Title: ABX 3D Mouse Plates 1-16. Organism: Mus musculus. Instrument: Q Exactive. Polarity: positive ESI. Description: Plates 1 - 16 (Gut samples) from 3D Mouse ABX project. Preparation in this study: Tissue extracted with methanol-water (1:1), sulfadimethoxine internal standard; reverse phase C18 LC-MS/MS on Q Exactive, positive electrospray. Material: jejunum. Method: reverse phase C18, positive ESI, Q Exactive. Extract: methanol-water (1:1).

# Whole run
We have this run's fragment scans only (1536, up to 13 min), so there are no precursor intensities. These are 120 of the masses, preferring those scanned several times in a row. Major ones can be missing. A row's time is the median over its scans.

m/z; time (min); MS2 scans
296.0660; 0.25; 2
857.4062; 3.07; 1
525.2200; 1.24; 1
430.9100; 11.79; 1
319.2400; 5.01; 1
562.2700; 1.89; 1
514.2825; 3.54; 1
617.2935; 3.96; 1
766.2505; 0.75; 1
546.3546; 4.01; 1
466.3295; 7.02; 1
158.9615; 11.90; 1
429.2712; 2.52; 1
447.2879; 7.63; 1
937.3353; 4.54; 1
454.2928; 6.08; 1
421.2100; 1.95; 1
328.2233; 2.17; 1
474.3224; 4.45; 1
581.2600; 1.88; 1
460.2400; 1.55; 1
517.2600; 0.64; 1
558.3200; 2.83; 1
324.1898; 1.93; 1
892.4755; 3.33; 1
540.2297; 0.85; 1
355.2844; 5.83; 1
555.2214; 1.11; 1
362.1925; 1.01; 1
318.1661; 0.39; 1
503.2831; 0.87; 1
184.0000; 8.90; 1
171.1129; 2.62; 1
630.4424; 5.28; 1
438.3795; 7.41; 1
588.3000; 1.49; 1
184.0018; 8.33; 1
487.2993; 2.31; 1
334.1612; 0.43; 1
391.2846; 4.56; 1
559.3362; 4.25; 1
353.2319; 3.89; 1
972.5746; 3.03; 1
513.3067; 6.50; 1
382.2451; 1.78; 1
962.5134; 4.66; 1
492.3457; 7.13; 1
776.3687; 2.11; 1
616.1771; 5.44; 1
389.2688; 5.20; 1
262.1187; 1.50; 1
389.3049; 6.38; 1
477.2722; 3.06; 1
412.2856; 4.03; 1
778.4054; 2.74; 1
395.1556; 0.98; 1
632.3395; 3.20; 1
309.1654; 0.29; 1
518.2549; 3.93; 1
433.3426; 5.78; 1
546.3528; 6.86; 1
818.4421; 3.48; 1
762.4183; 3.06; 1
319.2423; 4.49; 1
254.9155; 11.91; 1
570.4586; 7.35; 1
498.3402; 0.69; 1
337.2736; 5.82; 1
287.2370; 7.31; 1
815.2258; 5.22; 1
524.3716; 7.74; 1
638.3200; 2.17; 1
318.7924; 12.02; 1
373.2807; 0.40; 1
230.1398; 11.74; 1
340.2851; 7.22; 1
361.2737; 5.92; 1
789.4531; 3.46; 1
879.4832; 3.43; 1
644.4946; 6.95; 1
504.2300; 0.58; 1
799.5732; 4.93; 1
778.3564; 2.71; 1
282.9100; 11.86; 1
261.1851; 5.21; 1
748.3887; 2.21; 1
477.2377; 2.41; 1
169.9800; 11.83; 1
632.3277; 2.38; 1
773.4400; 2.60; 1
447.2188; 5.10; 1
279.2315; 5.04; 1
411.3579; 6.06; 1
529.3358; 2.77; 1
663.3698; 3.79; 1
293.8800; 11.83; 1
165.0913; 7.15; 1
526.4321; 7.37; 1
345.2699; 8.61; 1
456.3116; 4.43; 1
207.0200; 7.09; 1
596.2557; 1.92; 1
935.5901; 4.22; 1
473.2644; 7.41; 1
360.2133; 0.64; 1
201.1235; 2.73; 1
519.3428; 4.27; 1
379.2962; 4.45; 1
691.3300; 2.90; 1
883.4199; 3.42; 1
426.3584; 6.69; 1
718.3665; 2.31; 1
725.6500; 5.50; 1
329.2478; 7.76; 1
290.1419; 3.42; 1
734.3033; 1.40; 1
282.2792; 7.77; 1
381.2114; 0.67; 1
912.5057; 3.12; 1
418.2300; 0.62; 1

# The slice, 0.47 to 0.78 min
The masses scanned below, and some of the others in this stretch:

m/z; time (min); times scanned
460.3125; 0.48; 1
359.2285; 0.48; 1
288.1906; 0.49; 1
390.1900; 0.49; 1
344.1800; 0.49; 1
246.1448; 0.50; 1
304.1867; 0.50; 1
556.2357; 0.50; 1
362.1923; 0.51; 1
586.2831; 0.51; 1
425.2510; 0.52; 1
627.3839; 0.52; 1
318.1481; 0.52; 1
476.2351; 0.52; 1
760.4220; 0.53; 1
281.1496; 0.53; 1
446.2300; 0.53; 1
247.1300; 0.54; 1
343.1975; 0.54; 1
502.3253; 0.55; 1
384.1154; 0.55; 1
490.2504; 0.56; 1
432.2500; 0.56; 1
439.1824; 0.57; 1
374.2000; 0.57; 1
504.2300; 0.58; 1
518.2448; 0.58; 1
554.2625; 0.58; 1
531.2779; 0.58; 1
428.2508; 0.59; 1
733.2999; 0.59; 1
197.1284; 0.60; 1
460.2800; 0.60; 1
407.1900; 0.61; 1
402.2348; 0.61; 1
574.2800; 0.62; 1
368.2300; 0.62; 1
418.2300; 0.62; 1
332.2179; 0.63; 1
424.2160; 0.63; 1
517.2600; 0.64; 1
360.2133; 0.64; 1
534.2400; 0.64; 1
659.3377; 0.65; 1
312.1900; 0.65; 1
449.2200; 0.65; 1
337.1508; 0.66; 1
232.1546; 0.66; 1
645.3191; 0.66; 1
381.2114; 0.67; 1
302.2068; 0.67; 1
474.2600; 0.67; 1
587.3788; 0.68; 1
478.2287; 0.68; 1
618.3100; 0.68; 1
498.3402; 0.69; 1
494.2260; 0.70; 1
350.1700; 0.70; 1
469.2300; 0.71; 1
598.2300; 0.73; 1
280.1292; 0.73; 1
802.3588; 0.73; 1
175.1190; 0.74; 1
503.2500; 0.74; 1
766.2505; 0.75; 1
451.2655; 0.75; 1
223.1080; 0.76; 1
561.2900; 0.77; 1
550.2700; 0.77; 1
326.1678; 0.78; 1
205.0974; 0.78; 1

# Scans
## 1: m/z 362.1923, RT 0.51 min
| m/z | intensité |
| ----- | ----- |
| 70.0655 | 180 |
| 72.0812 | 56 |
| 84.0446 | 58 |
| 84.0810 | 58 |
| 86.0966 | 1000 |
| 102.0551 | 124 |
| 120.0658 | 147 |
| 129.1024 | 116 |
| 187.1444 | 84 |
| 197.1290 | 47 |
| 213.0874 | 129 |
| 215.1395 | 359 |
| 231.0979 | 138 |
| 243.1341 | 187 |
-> Likely formula C15H27N3O7 ([M+H]+, ion C15H28N3O7+). Confidence 0.99.
Candidates for C15H27N3O7 [M+H]+, with the chance of each: 0.09 Leu-Glu-Thr, CC(C)CC(N)C(=O)NC(CCC(=O)O)C(=O)NC(C(=O)O)C(C)O; 0.05 Ile-Glu-Thr, CCC(C)C(N)C(=O)NC(CCC(=O)O)C(=O)NC(C(=O)O)C(C)O; 0.04 Leu-Thr-Glu, CC(C)CC(N)C(=O)NC(C(=O)NC(CCC(=O)O)C(=O)O)C(C)O; 0.82 none of these
Peaks: m/z 70.0655 C4H8N+; m/z 72.0812 C4H10N+; m/z 84.0446 C4H6NO+; m/z 84.0810 C5H10N+; m/z 86.0966 C5H12N+; m/z 102.0551 C4H8NO2+; m/z 120.0658 C4H10NO3+; m/z 187.1444 C9H19N2O2+; m/z 197.1290 C10H17N2O2+; m/z 213.0874 C9H13N2O4+; m/z 215.1395 C10H19N2O3+; m/z 231.0979 C9H15N2O5+; m/z 243.1341 C11H19N2O4+

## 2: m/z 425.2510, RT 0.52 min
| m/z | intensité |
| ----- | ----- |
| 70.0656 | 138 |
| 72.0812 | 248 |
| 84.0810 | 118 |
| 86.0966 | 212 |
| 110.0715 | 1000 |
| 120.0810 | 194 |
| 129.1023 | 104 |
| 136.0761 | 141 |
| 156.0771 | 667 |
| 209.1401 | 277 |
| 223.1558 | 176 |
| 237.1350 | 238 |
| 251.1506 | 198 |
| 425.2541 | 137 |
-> Likely formula C19H32N6O5 ([M+H]+, ion C19H33N6O5+). Confidence 0.71.
Peaks: m/z 70.0656 C4H8N+; m/z 72.0812 C4H10N+; m/z 84.0810 C5H10N+; m/z 86.0966 C5H12N+; m/z 110.0715 C5H8N3+; m/z 120.0810 C8H10N+; m/z 136.0761 C8H10NO+; m/z 156.0771 C6H10N3O2+; m/z 209.1401 C10H17N4O+; m/z 223.1558 C11H19N4O+; m/z 237.1350 C11H17N4O2+; m/z 251.1506 C12H19N4O2+; m/z 425.2541 C19H33N6O5+ (precursor)

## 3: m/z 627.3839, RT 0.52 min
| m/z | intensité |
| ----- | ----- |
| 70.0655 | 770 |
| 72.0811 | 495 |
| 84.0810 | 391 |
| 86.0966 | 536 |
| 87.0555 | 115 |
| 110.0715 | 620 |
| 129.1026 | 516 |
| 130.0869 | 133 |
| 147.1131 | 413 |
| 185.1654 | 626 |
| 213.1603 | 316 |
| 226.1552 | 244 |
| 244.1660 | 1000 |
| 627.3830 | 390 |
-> Likely formula C28H50N8O8 ([M+H]+, ion C28H51N8O8+). Confidence 0.80.
Peaks: m/z 70.0655 C4H8N+; m/z 72.0811 C4H10N+; m/z 84.0810 C5H10N+; m/z 86.0966 C5H12N+; m/z 87.0555 C3H7N2O+; m/z 110.0715 C5H8N3+; m/z 130.0869 C6H12NO2+; m/z 147.1131 C6H15N2O2+; m/z 185.1654 C10H21N2O+; m/z 213.1603 C11H21N2O2+; m/z 226.1552 C11H20N3O2+; m/z 244.1660 C11H22N3O3+; m/z 627.3830 C28H51N8O8+ (precursor)

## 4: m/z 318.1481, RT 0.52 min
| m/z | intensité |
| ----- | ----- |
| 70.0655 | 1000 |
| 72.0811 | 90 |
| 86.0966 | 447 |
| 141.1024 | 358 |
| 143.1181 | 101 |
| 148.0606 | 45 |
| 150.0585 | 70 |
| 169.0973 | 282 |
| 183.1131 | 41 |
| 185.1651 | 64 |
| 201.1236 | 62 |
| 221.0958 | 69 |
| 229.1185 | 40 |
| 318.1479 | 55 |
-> [M+H]+ of C13H23N3O4S; a weak lead is Pro-Ala-Met, CSCCC(NC(=O)C(C)NC(=O)C1CCCN1)C(=O)O or something close to it. Confidence 0.55. Likely class: Carboxylic acids and derivatives.
Peaks: m/z 70.0655 C4H8N+; m/z 72.0811 C4H10N+; m/z 86.0966 C5H12N+; m/z 141.1024 C7H13N2O+; m/z 143.1181 C7H15N2O+; m/z 148.0606 C5H10NO4+; m/z 150.0585 C5H12NO2S+; m/z 169.0973 C8H13N2O2+; m/z 183.1131 C9H15N2O2+; m/z 185.1651 C10H21N2O+; m/z 201.1236 C9H17N2O3+; m/z 221.0958 C8H17N2O3S+ (loss of C5H7NO); m/z 229.1185 C10H17N2O4+ (loss of C3H7NS); m/z 318.1479 C13H24N3O4S+ (precursor)

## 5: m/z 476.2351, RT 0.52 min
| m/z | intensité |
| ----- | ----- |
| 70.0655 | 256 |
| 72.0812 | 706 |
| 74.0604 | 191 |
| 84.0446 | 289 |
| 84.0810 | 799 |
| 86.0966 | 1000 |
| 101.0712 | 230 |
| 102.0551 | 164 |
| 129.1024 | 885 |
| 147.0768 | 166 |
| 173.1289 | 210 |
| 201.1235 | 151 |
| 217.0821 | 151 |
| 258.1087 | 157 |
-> Best ion formula, uncertain: C19H34N5O9+. Confidence 0.89.
Peaks: m/z 70.0655 C4H8N+; m/z 72.0812 C4H10N+; m/z 74.0604 C3H8NO+; m/z 84.0446 C4H6NO+; m/z 84.0810 C5H10N+; m/z 86.0966 C5H12N+; m/z 101.0712 C4H9N2O+; m/z 102.0551 C4H8NO2+; m/z 147.0768 C5H11N2O3+; m/z 173.1289 C8H17N2O2+; m/z 201.1235 C9H17N2O3+; m/z 217.0821 C8H13N2O5+; m/z 258.1087 C10H16N3O5+

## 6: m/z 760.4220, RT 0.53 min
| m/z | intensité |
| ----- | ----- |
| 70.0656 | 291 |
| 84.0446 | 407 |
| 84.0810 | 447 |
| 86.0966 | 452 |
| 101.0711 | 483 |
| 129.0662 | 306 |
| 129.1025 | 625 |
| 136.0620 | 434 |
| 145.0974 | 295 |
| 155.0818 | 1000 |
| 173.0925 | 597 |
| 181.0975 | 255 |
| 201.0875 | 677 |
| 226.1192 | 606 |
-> Likely formula C32H57N9O12 ([M+H]+, ion C32H58N9O12+). Confidence 0.82.
Peaks: m/z 70.0656 C4H8N+; m/z 84.0446 C4H6NO+; m/z 84.0810 C5H10N+; m/z 86.0966 C5H12N+; m/z 101.0711 C4H9N2O+; m/z 129.0662 C5H9N2O2+; m/z 136.0620 C5H6N5+; m/z 145.0974 C6H13N2O2+; m/z 155.0818 C7H11N2O2+; m/z 173.0925 C7H13N2O3+; m/z 181.0975 C9H13N2O2+; m/z 201.0875 C8H13N2O4+; m/z 226.1192 C10H16N3O3+

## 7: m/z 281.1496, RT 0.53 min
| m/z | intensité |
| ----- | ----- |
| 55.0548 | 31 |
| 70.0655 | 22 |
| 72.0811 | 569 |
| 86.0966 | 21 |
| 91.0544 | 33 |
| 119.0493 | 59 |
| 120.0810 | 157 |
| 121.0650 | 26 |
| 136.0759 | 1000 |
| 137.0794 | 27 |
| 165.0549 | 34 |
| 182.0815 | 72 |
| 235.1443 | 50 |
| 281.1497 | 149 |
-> [M+H]+ of C14H20N2O4; a weak lead is Val-Tyr, CC(C)C(N)C(=O)NC(Cc1ccc(O)cc1)C(=O)O or something close to it. Confidence 0.69. Likely class: Carboxylic acids and derivatives.
Candidates for C14H20N2O4 [M+H]+, with the chance of each: 0.22 Val-Tyr, CC(C)C(N)C(=O)NC(Cc1ccc(O)cc1)C(=O)O; 0.05 Tyrosyl-Valine, CC(C)C(NC(=O)C(N)Cc1ccc(O)cc1)C(=O)O; 0.73 none of these
Peaks: m/z 72.0811 C4H10N+; m/z 119.0493 C8H7O+; m/z 120.0810 C8H10N+; m/z 136.0759 C8H10NO+; m/z 182.0815 C9H12NO3+ (loss of C5H9NO); m/z 235.1443 C13H19N2O2+ (loss of CH2O2); m/z 281.1497 C14H21N2O4+ (precursor)

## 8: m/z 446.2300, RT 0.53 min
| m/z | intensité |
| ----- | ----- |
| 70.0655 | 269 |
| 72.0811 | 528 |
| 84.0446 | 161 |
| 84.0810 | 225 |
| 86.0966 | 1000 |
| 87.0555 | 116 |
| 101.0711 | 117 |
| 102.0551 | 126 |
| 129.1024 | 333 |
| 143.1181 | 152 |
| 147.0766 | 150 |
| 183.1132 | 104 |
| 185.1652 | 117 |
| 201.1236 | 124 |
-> Low-mass fragments fit 147.0766 C5H11N2O3+, 143.1181 C7H15N2O+, 102.0551 C4H8NO2+, 101.0711 C4H9N2O+, 87.0555 C3H7N2O+, 86.0966 C5H12N+, 84.0810 C5H10N+, 84.0446 C4H6NO+, 72.0811 C4H10N+, 70.0655 C4H8N+. Candidate ion formulas, none certain: C23H32N3O6+ 0.09. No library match.

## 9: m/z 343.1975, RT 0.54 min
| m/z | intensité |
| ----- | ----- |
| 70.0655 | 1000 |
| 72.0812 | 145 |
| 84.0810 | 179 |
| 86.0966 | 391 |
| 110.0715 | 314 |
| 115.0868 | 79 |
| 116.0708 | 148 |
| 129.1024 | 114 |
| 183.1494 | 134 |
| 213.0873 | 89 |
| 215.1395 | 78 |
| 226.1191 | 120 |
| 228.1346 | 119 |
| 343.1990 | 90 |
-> [M+H]+ of C15H26N4O5; a weak lead is Leu-Asn-Pro, CC(C)CC(N)C(=O)NC(CC(N)=O)C(=O)N1CCCC1C(=O)O or something close to it. Confidence 0.52.
Candidates for C15H26N4O5 [M+H]+, with the chance of each: 0.38 Leu-Asn-Pro, CC(C)CC(N)C(=O)NC(CC(N)=O)C(=O)N1CCCC1C(=O)O; 0.07 Ile-Asn-Pro, CCC(C)C(N)C(=O)NC(CC(N)=O)C(=O)N1CCCC1C(=O)O; 0.55 none of these
Peaks: m/z 70.0655 C4H8N+; m/z 72.0812 C4H10N+; m/z 84.0810 C5H10N+; m/z 86.0966 C5H12N+; m/z 110.0715 C5H8N3+; m/z 115.0868 C5H11N2O+; m/z 116.0708 C5H10NO2+; m/z 183.1494 C10H19N2O+; m/z 213.0873 C9H13N2O4+; m/z 215.1395 C10H19N2O3+; m/z 226.1191 C10H16N3O3+; m/z 228.1346 C10H18N3O3+; m/z 343.1990 C15H27N4O5+ (precursor)

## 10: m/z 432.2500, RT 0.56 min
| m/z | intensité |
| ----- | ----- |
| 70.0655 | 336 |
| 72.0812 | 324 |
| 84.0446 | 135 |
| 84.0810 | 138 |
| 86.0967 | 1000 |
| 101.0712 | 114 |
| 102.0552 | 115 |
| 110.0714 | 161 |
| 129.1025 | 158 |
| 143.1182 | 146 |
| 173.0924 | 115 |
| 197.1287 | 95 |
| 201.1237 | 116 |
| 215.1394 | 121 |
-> Low-mass fragments fit 173.0924 C7H13N2O3+, 143.1182 C7H15N2O+, 110.0714 C5H8N3+, 102.0552 C4H8NO2+, 101.0712 C4H9N2O+, 86.0967 C5H12N+, 84.0810 C5H10N+, 84.0446 C4H6NO+, 72.0812 C4H10N+, 70.0655 C4H8N+. Candidate ion formulas, none certain: C23H34N3O5+ 0.41. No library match.

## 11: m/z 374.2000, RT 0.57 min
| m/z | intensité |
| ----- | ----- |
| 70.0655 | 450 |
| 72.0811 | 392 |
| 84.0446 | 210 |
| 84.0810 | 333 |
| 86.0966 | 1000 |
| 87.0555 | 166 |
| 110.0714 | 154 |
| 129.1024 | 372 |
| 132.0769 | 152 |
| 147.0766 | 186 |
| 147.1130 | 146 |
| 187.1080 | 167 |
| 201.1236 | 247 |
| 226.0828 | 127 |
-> Low-mass fragments fit 147.1130 C6H15N2O2+, 147.0766 C5H11N2O3+, 110.0714 C5H8N3+, 87.0555 C3H7N2O+, 86.0966 C5H12N+, 84.0810 C5H10N+, 84.0446 C4H6NO+, 72.0811 C4H10N+, 70.0655 C4H8N+. No confident formula. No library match.

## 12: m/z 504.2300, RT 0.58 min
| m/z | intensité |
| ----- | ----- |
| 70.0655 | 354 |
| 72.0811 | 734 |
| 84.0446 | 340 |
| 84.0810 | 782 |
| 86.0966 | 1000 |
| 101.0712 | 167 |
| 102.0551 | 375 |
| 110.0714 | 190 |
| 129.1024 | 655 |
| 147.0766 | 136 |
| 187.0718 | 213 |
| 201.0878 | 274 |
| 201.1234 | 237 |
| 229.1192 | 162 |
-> Best ion formula, uncertain: C20H34N5O10+. Confidence 0.75.
Peaks: m/z 70.0655 C4H8N+; m/z 72.0811 C4H10N+; m/z 84.0446 C4H6NO+; m/z 84.0810 C5H10N+; m/z 86.0966 C5H12N+; m/z 101.0712 C4H9N2O+; m/z 102.0551 C4H8NO2+; m/z 110.0714 C5H8N3+; m/z 147.0766 C5H11N2O3+; m/z 187.0718 C7H11N2O4+; m/z 201.0878 C8H13N2O4+; m/z 201.1234 C9H17N2O3+; m/z 229.1192 C10H17N2O4+

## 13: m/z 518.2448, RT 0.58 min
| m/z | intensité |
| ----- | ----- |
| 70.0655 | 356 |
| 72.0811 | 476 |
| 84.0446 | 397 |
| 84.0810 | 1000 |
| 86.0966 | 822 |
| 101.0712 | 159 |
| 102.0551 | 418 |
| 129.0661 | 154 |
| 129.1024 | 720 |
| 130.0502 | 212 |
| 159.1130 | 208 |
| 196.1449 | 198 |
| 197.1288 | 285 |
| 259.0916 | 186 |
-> Best ion formula, uncertain: C21H36N5O10+. Confidence 0.53.
Peaks: m/z 70.0655 C4H8N+; m/z 72.0811 C4H10N+; m/z 84.0446 C4H6NO+; m/z 84.0810 C5H10N+; m/z 86.0966 C5H12N+; m/z 101.0712 C4H9N2O+; m/z 102.0551 C4H8NO2+; m/z 129.0661 C5H9N2O2+; m/z 130.0502 C5H8NO3+; m/z 159.1130 C7H15N2O2+; m/z 196.1449 C10H18N3O+; m/z 197.1288 C10H17N2O2+; m/z 259.0916 C8H13N5O5+•

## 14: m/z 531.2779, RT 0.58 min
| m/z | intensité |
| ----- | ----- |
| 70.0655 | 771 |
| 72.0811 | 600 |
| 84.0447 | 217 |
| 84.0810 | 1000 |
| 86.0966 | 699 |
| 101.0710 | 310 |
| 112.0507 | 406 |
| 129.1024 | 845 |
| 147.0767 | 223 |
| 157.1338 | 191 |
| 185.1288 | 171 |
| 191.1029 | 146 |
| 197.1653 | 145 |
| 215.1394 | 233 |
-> Best ion formula, uncertain: C22H39N6O9+. The call may need more than this one scan. Confidence 0.77.
Peaks: m/z 70.0655 C4H8N+; m/z 72.0811 C4H10N+; m/z 84.0447 C4H6NO+; m/z 84.0810 C5H10N+; m/z 86.0966 C5H12N+; m/z 101.0710 C4H9N2O+; m/z 112.0507 C4H6N3O+; m/z 147.0767 C5H11N2O3+; m/z 157.1338 C8H17N2O+; m/z 185.1288 C9H17N2O2+; m/z 191.1029 C7H15N2O4+; m/z 197.1653 C11H21N2O+; m/z 215.1394 C10H19N2O3+

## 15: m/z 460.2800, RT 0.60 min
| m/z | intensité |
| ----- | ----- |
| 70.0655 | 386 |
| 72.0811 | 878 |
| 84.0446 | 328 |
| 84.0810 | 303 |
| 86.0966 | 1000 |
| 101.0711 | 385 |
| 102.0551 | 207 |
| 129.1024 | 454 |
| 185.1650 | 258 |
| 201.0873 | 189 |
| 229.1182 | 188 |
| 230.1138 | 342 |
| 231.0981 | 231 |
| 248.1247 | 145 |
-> Best ion formula, uncertain: C21H44NNaO6P+. The call may need more than this one scan. Confidence 0.59.
Peaks: m/z 70.0655 C4H8N+; m/z 72.0811 C4H10N+; m/z 84.0446 C4H6NO+; m/z 84.0810 C5H10N+; m/z 86.0966 C5H12N+; m/z 102.0551 C4H8NO2+

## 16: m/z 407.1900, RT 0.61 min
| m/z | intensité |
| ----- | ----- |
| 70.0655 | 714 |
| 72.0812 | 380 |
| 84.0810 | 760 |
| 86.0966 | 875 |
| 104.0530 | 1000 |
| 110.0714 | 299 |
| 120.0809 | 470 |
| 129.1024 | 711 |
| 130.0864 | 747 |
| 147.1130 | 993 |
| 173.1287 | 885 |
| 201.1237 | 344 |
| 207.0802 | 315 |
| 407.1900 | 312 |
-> Best ion formula, uncertain: C17H28N4NaO6+. This ion alone may not settle the call. Confidence 0.75.
Peaks: m/z 70.0655 C4H8N+; m/z 72.0812 C4H10N+; m/z 84.0810 C5H10N+; m/z 86.0966 C5H12N+; m/z 110.0714 C5H8N3+; m/z 120.0809 C8H10N+; m/z 130.0864 C6H12NO2+; m/z 147.1130 C6H15N2O2+; m/z 173.1287 C8H17N2O2+; m/z 201.1237 C9H17N2O3+; m/z 207.0802 C15H11O+; m/z 407.1900 C17H28N4NaO6+ (precursor)

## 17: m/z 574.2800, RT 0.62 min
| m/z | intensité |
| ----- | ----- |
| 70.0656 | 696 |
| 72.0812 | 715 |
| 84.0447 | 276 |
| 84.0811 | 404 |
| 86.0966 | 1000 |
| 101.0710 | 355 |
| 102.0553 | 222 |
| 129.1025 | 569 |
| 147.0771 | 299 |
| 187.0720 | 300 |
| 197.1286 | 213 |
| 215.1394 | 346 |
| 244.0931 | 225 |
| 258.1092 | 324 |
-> Best ion formula, uncertain: C23H40N7O10+. This ion alone may not settle the call. Confidence 0.72.
Peaks: m/z 70.0656 C4H8N+; m/z 72.0812 C4H10N+; m/z 84.0447 C4H6NO+; m/z 84.0811 C5H10N+; m/z 86.0966 C5H12N+; m/z 101.0710 C4H9N2O+; m/z 102.0553 C4H8NO2+; m/z 147.0771 C5H11N2O3+; m/z 187.0720 C7H11N2O4+; m/z 197.1286 C10H17N2O2+; m/z 215.1394 C10H19N2O3+; m/z 244.0931 C9H14N3O5+

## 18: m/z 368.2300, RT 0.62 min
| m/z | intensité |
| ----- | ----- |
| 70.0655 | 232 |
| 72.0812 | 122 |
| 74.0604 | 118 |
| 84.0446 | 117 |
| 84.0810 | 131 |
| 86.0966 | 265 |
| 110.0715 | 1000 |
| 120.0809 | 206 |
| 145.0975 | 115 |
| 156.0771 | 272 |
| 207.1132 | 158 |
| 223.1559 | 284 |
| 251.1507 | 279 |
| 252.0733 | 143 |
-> [M+H]+ of C17H29N5O4; a weak lead is CC(C)CC(N)C(=O)NC(Cc1cnc[nH]1)C(=O)NC(C(=O)O)C(C)C or something close to it. Confidence 0.51.
Peaks: m/z 70.0655 C4H8N+; m/z 72.0812 C4H10N+; m/z 74.0604 C3H8NO+; m/z 84.0446 C4H6NO+; m/z 84.0810 C5H10N+; m/z 86.0966 C5H12N+; m/z 110.0715 C5H8N3+; m/z 120.0809 C8H10N+; m/z 145.0975 C6H13N2O2+; m/z 156.0771 C6H10N3O2+; m/z 207.1132 C11H15N2O2+; m/z 223.1559 C11H19N4O+; m/z 251.1507 C12H19N4O2+

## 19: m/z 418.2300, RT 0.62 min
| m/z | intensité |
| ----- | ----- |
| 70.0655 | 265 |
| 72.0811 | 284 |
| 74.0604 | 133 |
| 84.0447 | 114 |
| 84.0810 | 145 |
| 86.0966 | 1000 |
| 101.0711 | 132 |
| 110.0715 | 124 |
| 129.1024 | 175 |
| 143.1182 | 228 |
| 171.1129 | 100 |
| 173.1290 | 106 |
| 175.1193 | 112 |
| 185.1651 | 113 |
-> Best ion formula, uncertain: C17H32N5O7+. A better scan would help confirm this. Confidence 0.70.
Peaks: m/z 70.0655 C4H8N+; m/z 72.0811 C4H10N+; m/z 74.0604 C3H8NO+; m/z 84.0447 C4H6NO+; m/z 84.0810 C5H10N+; m/z 86.0966 C5H12N+; m/z 101.0711 C4H9N2O+; m/z 110.0715 C5H8N3+; m/z 143.1182 C7H15N2O+; m/z 171.1129 C8H15N2O2+; m/z 173.1290 C8H17N2O2+; m/z 175.1193 C6H15N4O2+; m/z 185.1651 C10H21N2O+

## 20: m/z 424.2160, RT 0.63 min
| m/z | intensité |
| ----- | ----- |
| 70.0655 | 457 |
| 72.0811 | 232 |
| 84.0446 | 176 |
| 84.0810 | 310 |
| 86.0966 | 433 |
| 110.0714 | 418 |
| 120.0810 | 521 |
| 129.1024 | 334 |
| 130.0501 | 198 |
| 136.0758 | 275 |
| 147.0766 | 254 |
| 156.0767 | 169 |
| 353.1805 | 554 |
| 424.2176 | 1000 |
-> Likely formula C17H31N5O6 ([M+Na]+, ion C17H31N5NaO6+). A better scan would help confirm this. Confidence 0.87.
Candidates for C17H31N5O6 [M+Na]+, with the chance of each: 0.11 CCC(C)C(NC(=O)C(C)NC(=O)C(N)CCC(N)=O)C(=O)NC(C)C(=O)O (in silico); 0.04 CC(C)CC(NC(=O)C(C)NC(=O)C(N)CCC(N)=O)C(=O)NC(C)C(=O)O (in silico); 0.85 none of these
Peaks: m/z 70.0655 C4H8N+; m/z 72.0811 C4H10N+; m/z 84.0446 C4H6NO+; m/z 84.0810 C5H10N+; m/z 86.0966 C5H12N+; m/z 110.0714 C5H8N3+; m/z 120.0810 C8H10N+; m/z 130.0501 C5H8NO3+; m/z 136.0758 C8H10NO+; m/z 147.0766 C5H11N2O3+; m/z 156.0767 C6H10N3O2+; m/z 353.1805 C14H26N4NaO5+ (loss of C3H5NO); m/z 424.2176 C17H31N5NaO6+ (precursor)

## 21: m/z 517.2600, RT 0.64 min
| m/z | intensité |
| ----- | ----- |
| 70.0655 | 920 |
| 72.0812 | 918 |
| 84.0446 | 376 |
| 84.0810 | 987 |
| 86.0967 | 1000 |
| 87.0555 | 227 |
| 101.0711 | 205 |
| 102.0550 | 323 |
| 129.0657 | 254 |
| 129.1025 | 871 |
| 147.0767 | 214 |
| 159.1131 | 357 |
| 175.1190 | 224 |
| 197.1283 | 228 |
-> Likely formula C21H36N6O9 ([M+H]+, ion C21H37N6O9+). A better scan would help confirm this. Confidence 0.81.
Candidates for C21H36N6O9 [M+H]+, with the chance of each: 0.11 CC(C)C(NC(=O)C(N)CO)C(=O)NC(CC(N)=O)C(=O)N1CCCC1C(=O)NC(C(=O)O)C(C)O (in silico); 0.89 none of these
Peaks: m/z 70.0655 C4H8N+; m/z 72.0812 C4H10N+; m/z 84.0446 C4H6NO+; m/z 84.0810 C5H10N+; m/z 86.0967 C5H12N+; m/z 87.0555 C3H7N2O+; m/z 101.0711 C4H9N2O+; m/z 102.0550 C4H8NO2+; m/z 129.0657 C5H9N2O2+; m/z 147.0767 C5H11N2O3+; m/z 159.1131 C7H15N2O2+; m/z 175.1190 C6H15N4O2+; m/z 197.1283 C10H17N2O2+

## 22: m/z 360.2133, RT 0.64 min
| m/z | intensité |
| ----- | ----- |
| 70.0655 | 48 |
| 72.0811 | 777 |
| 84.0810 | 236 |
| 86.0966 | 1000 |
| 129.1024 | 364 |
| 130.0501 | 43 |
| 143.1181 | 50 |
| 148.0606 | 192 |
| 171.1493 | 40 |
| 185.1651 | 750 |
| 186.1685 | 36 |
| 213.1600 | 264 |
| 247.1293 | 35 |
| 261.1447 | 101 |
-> Likely formula C16H29N3O6 ([M+H]+, ion C16H30N3O6+). Confidence 1.00.
Candidates for C16H29N3O6 [M+H]+, with the chance of each: 0.06 Val-Ile-Glu, CCC(C)C(NC(=O)C(N)C(C)C)C(=O)NC(CCC(=O)O)C(=O)O; 0.04 Leu-Val-Glu, CC(C)CC(N)C(=O)NC(C(=O)NC(CCC(=O)O)C(=O)O)C(C)C; 0.04 Ile-Val-Glu, CCC(C)C(N)C(=O)NC(C(=O)NC(CCC(=O)O)C(=O)O)C(C)C; 0.86 none of these
Peaks: m/z 70.0655 C4H8N+; m/z 72.0811 C4H10N+; m/z 84.0810 C5H10N+; m/z 86.0966 C5H12N+; m/z 130.0501 C5H8NO3+; m/z 143.1181 C7H15N2O+; m/z 148.0606 C5H10NO4+; m/z 185.1651 C10H21N2O+; m/z 213.1600 C11H21N2O2+; m/z 261.1447 C11H21N2O5+ (loss of C5H9NO)

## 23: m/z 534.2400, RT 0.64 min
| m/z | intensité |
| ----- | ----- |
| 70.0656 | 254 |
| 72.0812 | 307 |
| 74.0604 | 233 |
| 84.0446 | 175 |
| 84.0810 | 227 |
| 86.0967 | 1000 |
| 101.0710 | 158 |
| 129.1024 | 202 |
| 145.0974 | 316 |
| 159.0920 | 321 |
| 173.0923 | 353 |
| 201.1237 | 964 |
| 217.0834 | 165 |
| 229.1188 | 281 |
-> Best ion formula, uncertain: C21H36N5O11+. Confidence 0.65.
Peaks: m/z 70.0656 C4H8N+; m/z 72.0812 C4H10N+; m/z 74.0604 C3H8NO+; m/z 84.0446 C4H6NO+; m/z 84.0810 C5H10N+; m/z 86.0967 C5H12N+; m/z 101.0710 C4H9N2O+; m/z 145.0974 C6H13N2O2+; m/z 159.0920 C10H11N2+; m/z 173.0923 C7H13N2O3+; m/z 201.1237 C9H17N2O3+; m/z 229.1188 C10H17N2O4+

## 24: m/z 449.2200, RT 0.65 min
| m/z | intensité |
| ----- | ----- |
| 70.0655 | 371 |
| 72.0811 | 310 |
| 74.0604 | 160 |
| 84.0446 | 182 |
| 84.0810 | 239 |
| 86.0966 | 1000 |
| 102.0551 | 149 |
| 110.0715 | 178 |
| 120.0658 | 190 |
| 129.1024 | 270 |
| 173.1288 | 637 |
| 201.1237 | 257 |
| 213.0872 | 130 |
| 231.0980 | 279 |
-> Low-mass fragments fit 173.1288 C8H17N2O2+, 120.0658 C4H10NO3+, 110.0715 C5H8N3+, 102.0551 C4H8NO2+, 86.0966 C5H12N+, 84.0810 C5H10N+, 84.0446 C4H6NO+, 74.0604 C3H8NO+, 72.0811 C4H10N+, 70.0655 C4H8N+. No confident formula. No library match.

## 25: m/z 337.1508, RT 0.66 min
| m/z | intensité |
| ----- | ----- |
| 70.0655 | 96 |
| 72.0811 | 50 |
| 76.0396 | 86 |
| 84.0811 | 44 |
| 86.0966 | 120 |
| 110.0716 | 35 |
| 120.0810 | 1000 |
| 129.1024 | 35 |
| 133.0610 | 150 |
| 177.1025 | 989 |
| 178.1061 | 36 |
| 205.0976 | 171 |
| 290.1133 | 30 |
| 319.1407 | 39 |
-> [M+H]+ of C15H20N4O5; a weak lead is NCC(=O)NC(Cc1ccccc1)C(=O)NCC(=O)NCC(=O)O or something close to it. Confidence 0.67. Likely class: Polypeptides.
Peaks: m/z 70.0655 C4H8N+; m/z 72.0811 C4H10N+; m/z 76.0396 C2H6NO2+; m/z 84.0811 C5H10N+; m/z 86.0966 C5H12N+; m/z 120.0810 C8H10N+; m/z 133.0610 C4H9N2O3+; m/z 177.1025 C10H13N2O+; m/z 205.0976 C11H13N2O2+

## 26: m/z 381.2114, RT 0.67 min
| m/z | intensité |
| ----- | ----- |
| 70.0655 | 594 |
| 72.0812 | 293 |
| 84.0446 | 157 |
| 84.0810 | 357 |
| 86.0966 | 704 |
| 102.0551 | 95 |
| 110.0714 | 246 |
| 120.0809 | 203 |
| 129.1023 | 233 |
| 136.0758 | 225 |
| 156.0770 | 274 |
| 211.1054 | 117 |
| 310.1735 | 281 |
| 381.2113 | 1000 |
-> Low-mass fragments fit 156.0770 C6H10N3O2+, 136.0758 C8H10NO+, 120.0809 C8H10N+, 110.0714 C5H8N3+, 102.0551 C4H8NO2+, 86.0966 C5H12N+, 84.0810 C5H10N+, 84.0446 C4H6NO+, 72.0812 C4H10N+, 70.0655 C4H8N+. No confident formula. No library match.

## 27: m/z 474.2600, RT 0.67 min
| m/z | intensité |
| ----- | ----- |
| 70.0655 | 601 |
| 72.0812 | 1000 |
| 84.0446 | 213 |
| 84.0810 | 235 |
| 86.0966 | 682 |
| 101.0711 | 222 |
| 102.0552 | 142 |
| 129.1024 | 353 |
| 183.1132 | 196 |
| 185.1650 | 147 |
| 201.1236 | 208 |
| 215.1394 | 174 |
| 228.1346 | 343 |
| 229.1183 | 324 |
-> Low-mass fragments fit 102.0552 C4H8NO2+, 101.0711 C4H9N2O+, 86.0966 C5H12N+, 84.0810 C5H10N+, 84.0446 C4H6NO+, 72.0812 C4H10N+, 70.0655 C4H8N+. Candidate ion formulas, none certain: C25H36N3O6+ 0.42. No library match.

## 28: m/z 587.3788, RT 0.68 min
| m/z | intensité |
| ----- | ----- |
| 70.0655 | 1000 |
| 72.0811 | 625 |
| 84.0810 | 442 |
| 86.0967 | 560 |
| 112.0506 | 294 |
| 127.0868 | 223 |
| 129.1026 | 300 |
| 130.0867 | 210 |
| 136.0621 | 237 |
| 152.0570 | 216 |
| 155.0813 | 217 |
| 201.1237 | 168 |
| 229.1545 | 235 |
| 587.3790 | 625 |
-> Low-mass fragments fit 136.0621 C5H6N5+, 130.0867 C6H12NO2+, 127.0868 C6H11N2O+, 112.0506 C4H6N3O+, 86.0967 C5H12N+, 84.0810 C5H10N+, 72.0811 C4H10N+, 70.0655 C4H8N+. No confident formula. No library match.

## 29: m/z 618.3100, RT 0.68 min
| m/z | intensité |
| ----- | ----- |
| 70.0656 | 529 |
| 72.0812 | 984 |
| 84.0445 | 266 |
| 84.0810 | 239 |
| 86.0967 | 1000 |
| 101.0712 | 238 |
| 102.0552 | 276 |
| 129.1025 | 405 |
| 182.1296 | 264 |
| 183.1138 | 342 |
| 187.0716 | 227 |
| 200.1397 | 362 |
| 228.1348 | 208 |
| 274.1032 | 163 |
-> Low-mass fragments fit 102.0552 C4H8NO2+, 101.0712 C4H9N2O+, 86.0967 C5H12N+, 84.0810 C5H10N+, 84.0445 C4H6NO+, 72.0812 C4H10N+, 70.0656 C4H8N+. No confident formula. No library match.

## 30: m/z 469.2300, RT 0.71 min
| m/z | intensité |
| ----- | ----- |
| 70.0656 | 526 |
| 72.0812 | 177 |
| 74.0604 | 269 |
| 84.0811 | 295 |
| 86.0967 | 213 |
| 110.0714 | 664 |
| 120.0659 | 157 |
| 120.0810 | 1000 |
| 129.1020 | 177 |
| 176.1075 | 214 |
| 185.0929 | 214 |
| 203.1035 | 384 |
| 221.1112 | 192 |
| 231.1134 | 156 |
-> Best ion formula, uncertain: C21H33N4O8+. The call may need more than this one scan. Confidence 0.57.
Candidates for C21H32N4O8 [M+H]+, with the chance of each: 0.10 CC(C)C(NC(=O)C(N)CO)C(=O)NC(C(=O)NC(Cc1ccc(O)cc1)C(=O)O)C(C)O (in silico); 0.90 none of these
Peaks: m/z 70.0656 C4H8N+; m/z 72.0812 C4H10N+; m/z 74.0604 C3H8NO+; m/z 84.0811 C5H10N+; m/z 86.0967 C5H12N+; m/z 110.0714 C5H8N3+; m/z 120.0659 C4H10NO3+; m/z 120.0810 C8H10N+; m/z 176.1075 C11H14NO+; m/z 185.0929 C8H13N2O3+; m/z 203.1035 C8H15N2O4+; m/z 231.1134 C13H15N2O2+

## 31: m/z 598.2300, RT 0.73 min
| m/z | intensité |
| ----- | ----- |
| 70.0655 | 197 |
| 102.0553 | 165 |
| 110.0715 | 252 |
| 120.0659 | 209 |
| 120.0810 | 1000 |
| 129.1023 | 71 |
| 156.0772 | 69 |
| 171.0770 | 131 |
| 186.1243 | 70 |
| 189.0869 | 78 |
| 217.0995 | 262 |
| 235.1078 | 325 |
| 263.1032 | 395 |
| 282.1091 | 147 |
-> Low-mass fragments fit 171.0770 C7H11N2O3+, 120.0810 C8H10N+, 120.0659 C4H10NO3+, 110.0715 C5H8N3+, 102.0553 C4H8NO2+, 70.0655 C4H8N+. No confident formula. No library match.

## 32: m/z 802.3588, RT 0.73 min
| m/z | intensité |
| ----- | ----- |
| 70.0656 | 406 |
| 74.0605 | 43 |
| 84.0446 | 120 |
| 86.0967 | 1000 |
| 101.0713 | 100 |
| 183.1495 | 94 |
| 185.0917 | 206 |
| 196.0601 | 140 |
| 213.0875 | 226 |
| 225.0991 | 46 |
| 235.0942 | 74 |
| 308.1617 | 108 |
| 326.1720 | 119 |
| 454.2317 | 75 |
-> Likely formula C32H51N9O15 ([M+H]+, ion C32H52N9O15+). Confidence 0.76.
Candidates for C32H51N9O15 [M+H]+, with the chance of each: 0.17 CCC(C)C(NC(=O)C1CCCN1C(=O)C(N)CC(=O)O)C(=O)NC(CCC(N)=O)C(=O)NC(CC(N)=O)C(=O)NC(C(=O)NC(CC(=O)O)C(=O)O)C(C)O (in silico); 0.83 none of these
Peaks: m/z 70.0656 C4H8N+; m/z 74.0605 C3H8NO+; m/z 84.0446 C4H6NO+; m/z 86.0967 C5H12N+; m/z 101.0713 C4H9N2O+; m/z 183.1495 C10H19N2O+; m/z 185.0917 C8H13N2O3+; m/z 196.0601 C9H10NO4+; m/z 213.0875 C9H13N2O4+; m/z 225.0991 C9H13N4O3+; m/z 235.0942 C9H11N6O2+

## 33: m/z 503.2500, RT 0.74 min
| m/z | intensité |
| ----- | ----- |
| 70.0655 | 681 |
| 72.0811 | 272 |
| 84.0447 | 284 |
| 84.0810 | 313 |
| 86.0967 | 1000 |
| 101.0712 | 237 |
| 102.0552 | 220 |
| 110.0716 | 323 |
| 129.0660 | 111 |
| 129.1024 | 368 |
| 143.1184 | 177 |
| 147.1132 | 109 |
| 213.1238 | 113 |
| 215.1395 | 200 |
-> Low-mass fragments fit 147.1132 C6H15N2O2+, 143.1184 C7H15N2O+, 129.0660 C5H9N2O2+, 102.0552 C4H8NO2+, 101.0712 C4H9N2O+, 86.0967 C5H12N+, 84.0810 C5H10N+, 84.0447 C4H6NO+, 72.0811 C4H10N+, 70.0655 C4H8N+. Candidate ion formulas, none certain: C25H35N4O7+ 0.11. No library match.

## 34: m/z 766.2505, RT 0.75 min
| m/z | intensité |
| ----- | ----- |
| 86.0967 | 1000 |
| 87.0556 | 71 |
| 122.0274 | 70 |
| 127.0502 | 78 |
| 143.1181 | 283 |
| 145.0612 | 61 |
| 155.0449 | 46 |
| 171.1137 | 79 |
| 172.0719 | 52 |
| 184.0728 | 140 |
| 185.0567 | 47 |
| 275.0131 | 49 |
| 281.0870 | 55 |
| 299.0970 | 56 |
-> Likely formula C27H43N9O13S2 ([M+H]+, ion C27H44N9O13S2+). Confidence 0.72.
Peaks: m/z 86.0967 C5H12N+; m/z 87.0556 C3H7N2O+; m/z 122.0274 C3H8NO2S+; m/z 127.0502 C5H7N2O2+; m/z 143.1181 C7H15N2O+; m/z 145.0612 C5H9N2O3+; m/z 155.0449 C6H7N2O3+; m/z 171.1137 C8H15N2O2+; m/z 172.0719 C6H10N3O3+

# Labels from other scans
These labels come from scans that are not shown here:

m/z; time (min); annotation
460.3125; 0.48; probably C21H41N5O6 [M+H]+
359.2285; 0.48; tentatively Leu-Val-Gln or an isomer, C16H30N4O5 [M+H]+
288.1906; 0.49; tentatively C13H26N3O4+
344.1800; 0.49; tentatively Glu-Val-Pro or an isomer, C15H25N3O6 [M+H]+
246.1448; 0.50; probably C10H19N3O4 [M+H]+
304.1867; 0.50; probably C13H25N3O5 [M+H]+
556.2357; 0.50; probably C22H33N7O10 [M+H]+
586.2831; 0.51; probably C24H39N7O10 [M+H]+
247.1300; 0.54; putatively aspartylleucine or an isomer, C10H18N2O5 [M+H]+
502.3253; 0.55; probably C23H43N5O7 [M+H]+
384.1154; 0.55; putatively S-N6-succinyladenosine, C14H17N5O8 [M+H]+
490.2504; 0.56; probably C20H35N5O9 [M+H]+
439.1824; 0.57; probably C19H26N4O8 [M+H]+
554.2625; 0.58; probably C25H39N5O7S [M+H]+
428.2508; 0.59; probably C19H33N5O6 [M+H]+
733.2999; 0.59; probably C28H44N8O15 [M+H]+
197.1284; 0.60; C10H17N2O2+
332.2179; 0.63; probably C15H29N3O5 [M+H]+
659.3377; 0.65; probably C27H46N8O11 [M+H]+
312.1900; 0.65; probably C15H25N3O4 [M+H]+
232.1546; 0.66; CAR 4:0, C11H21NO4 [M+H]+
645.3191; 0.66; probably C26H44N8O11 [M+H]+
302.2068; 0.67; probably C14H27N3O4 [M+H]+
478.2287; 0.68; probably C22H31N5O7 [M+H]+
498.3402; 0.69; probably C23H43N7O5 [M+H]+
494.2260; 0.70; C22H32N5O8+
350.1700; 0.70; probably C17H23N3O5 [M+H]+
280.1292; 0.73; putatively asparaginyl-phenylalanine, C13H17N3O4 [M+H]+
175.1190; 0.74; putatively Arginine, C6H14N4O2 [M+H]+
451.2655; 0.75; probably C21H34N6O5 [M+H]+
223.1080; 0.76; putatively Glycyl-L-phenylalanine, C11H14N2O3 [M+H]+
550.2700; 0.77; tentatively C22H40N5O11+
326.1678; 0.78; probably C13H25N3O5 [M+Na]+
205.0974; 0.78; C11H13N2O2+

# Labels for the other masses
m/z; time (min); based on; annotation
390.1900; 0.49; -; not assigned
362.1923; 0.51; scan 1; probably C15H27N3O7 [M+H]+
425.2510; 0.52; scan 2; probably C19H32N6O5 [M+H]+
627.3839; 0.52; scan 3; probably C28H50N8O8 [M+H]+
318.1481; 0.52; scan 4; tentatively Pro-Ala-Met or an isomer, C13H23N3O4S [M+H]+
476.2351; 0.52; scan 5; tentatively C19H34N5O9+
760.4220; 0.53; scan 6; probably C32H57N9O12 [M+H]+
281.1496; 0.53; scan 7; tentatively Val-Tyr or an isomer, C14H20N2O4 [M+H]+
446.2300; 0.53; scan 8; not assigned
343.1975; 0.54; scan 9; tentatively Leu-Asn-Pro or an isomer, C15H26N4O5 [M+H]+
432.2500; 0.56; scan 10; not assigned
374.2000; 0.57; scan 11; not assigned
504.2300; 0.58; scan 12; tentatively C20H34N5O10+
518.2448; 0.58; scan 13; tentatively C21H36N5O10+
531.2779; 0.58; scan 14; tentatively C22H39N6O9+
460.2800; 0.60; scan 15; tentatively C21H44NNaO6P+
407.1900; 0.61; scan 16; tentatively C17H28N4NaO6+
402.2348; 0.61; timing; probably [M+H]+ of the molecule that gives 424.2160 (C17H31N5O6)
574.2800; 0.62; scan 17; tentatively C23H40N7O10+
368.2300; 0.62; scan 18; tentatively CC(C)CC(N)C(=O)NC(Cc1cnc[nH]1)C(=O)NC(C(=O)O)C(C)C or an isomer, C17H29N5O4 [M+H]+
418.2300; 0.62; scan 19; tentatively C17H32N5O7+
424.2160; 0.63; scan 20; probably C17H31N5O6 [M+Na]+
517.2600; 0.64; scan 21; probably C21H36N6O9 [M+H]+
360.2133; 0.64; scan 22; probably C16H29N3O6 [M+H]+
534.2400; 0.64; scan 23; tentatively C21H36N5O11+
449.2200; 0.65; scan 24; not assigned
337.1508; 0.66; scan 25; tentatively NCC(=O)NC(Cc1ccccc1)C(=O)NCC(=O)NCC(=O)O or an isomer, C15H20N4O5 [M+H]+
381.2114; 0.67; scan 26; not assigned
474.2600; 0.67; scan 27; not assigned
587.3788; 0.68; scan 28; not assigned
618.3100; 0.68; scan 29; not assigned
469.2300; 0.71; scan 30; tentatively C21H33N4O8+
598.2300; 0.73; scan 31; not assigned
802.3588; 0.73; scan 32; probably C32H51N9O15 [M+H]+
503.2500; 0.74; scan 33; not assigned
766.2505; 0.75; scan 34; probably C27H43N9O13S2 [M+H]+
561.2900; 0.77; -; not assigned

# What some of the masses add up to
- At 0.63 min, 2 masses probably come from one molecule, C17H31N5O6: 424.2160 [M+Na]+ and 402.2348 [M+H]+.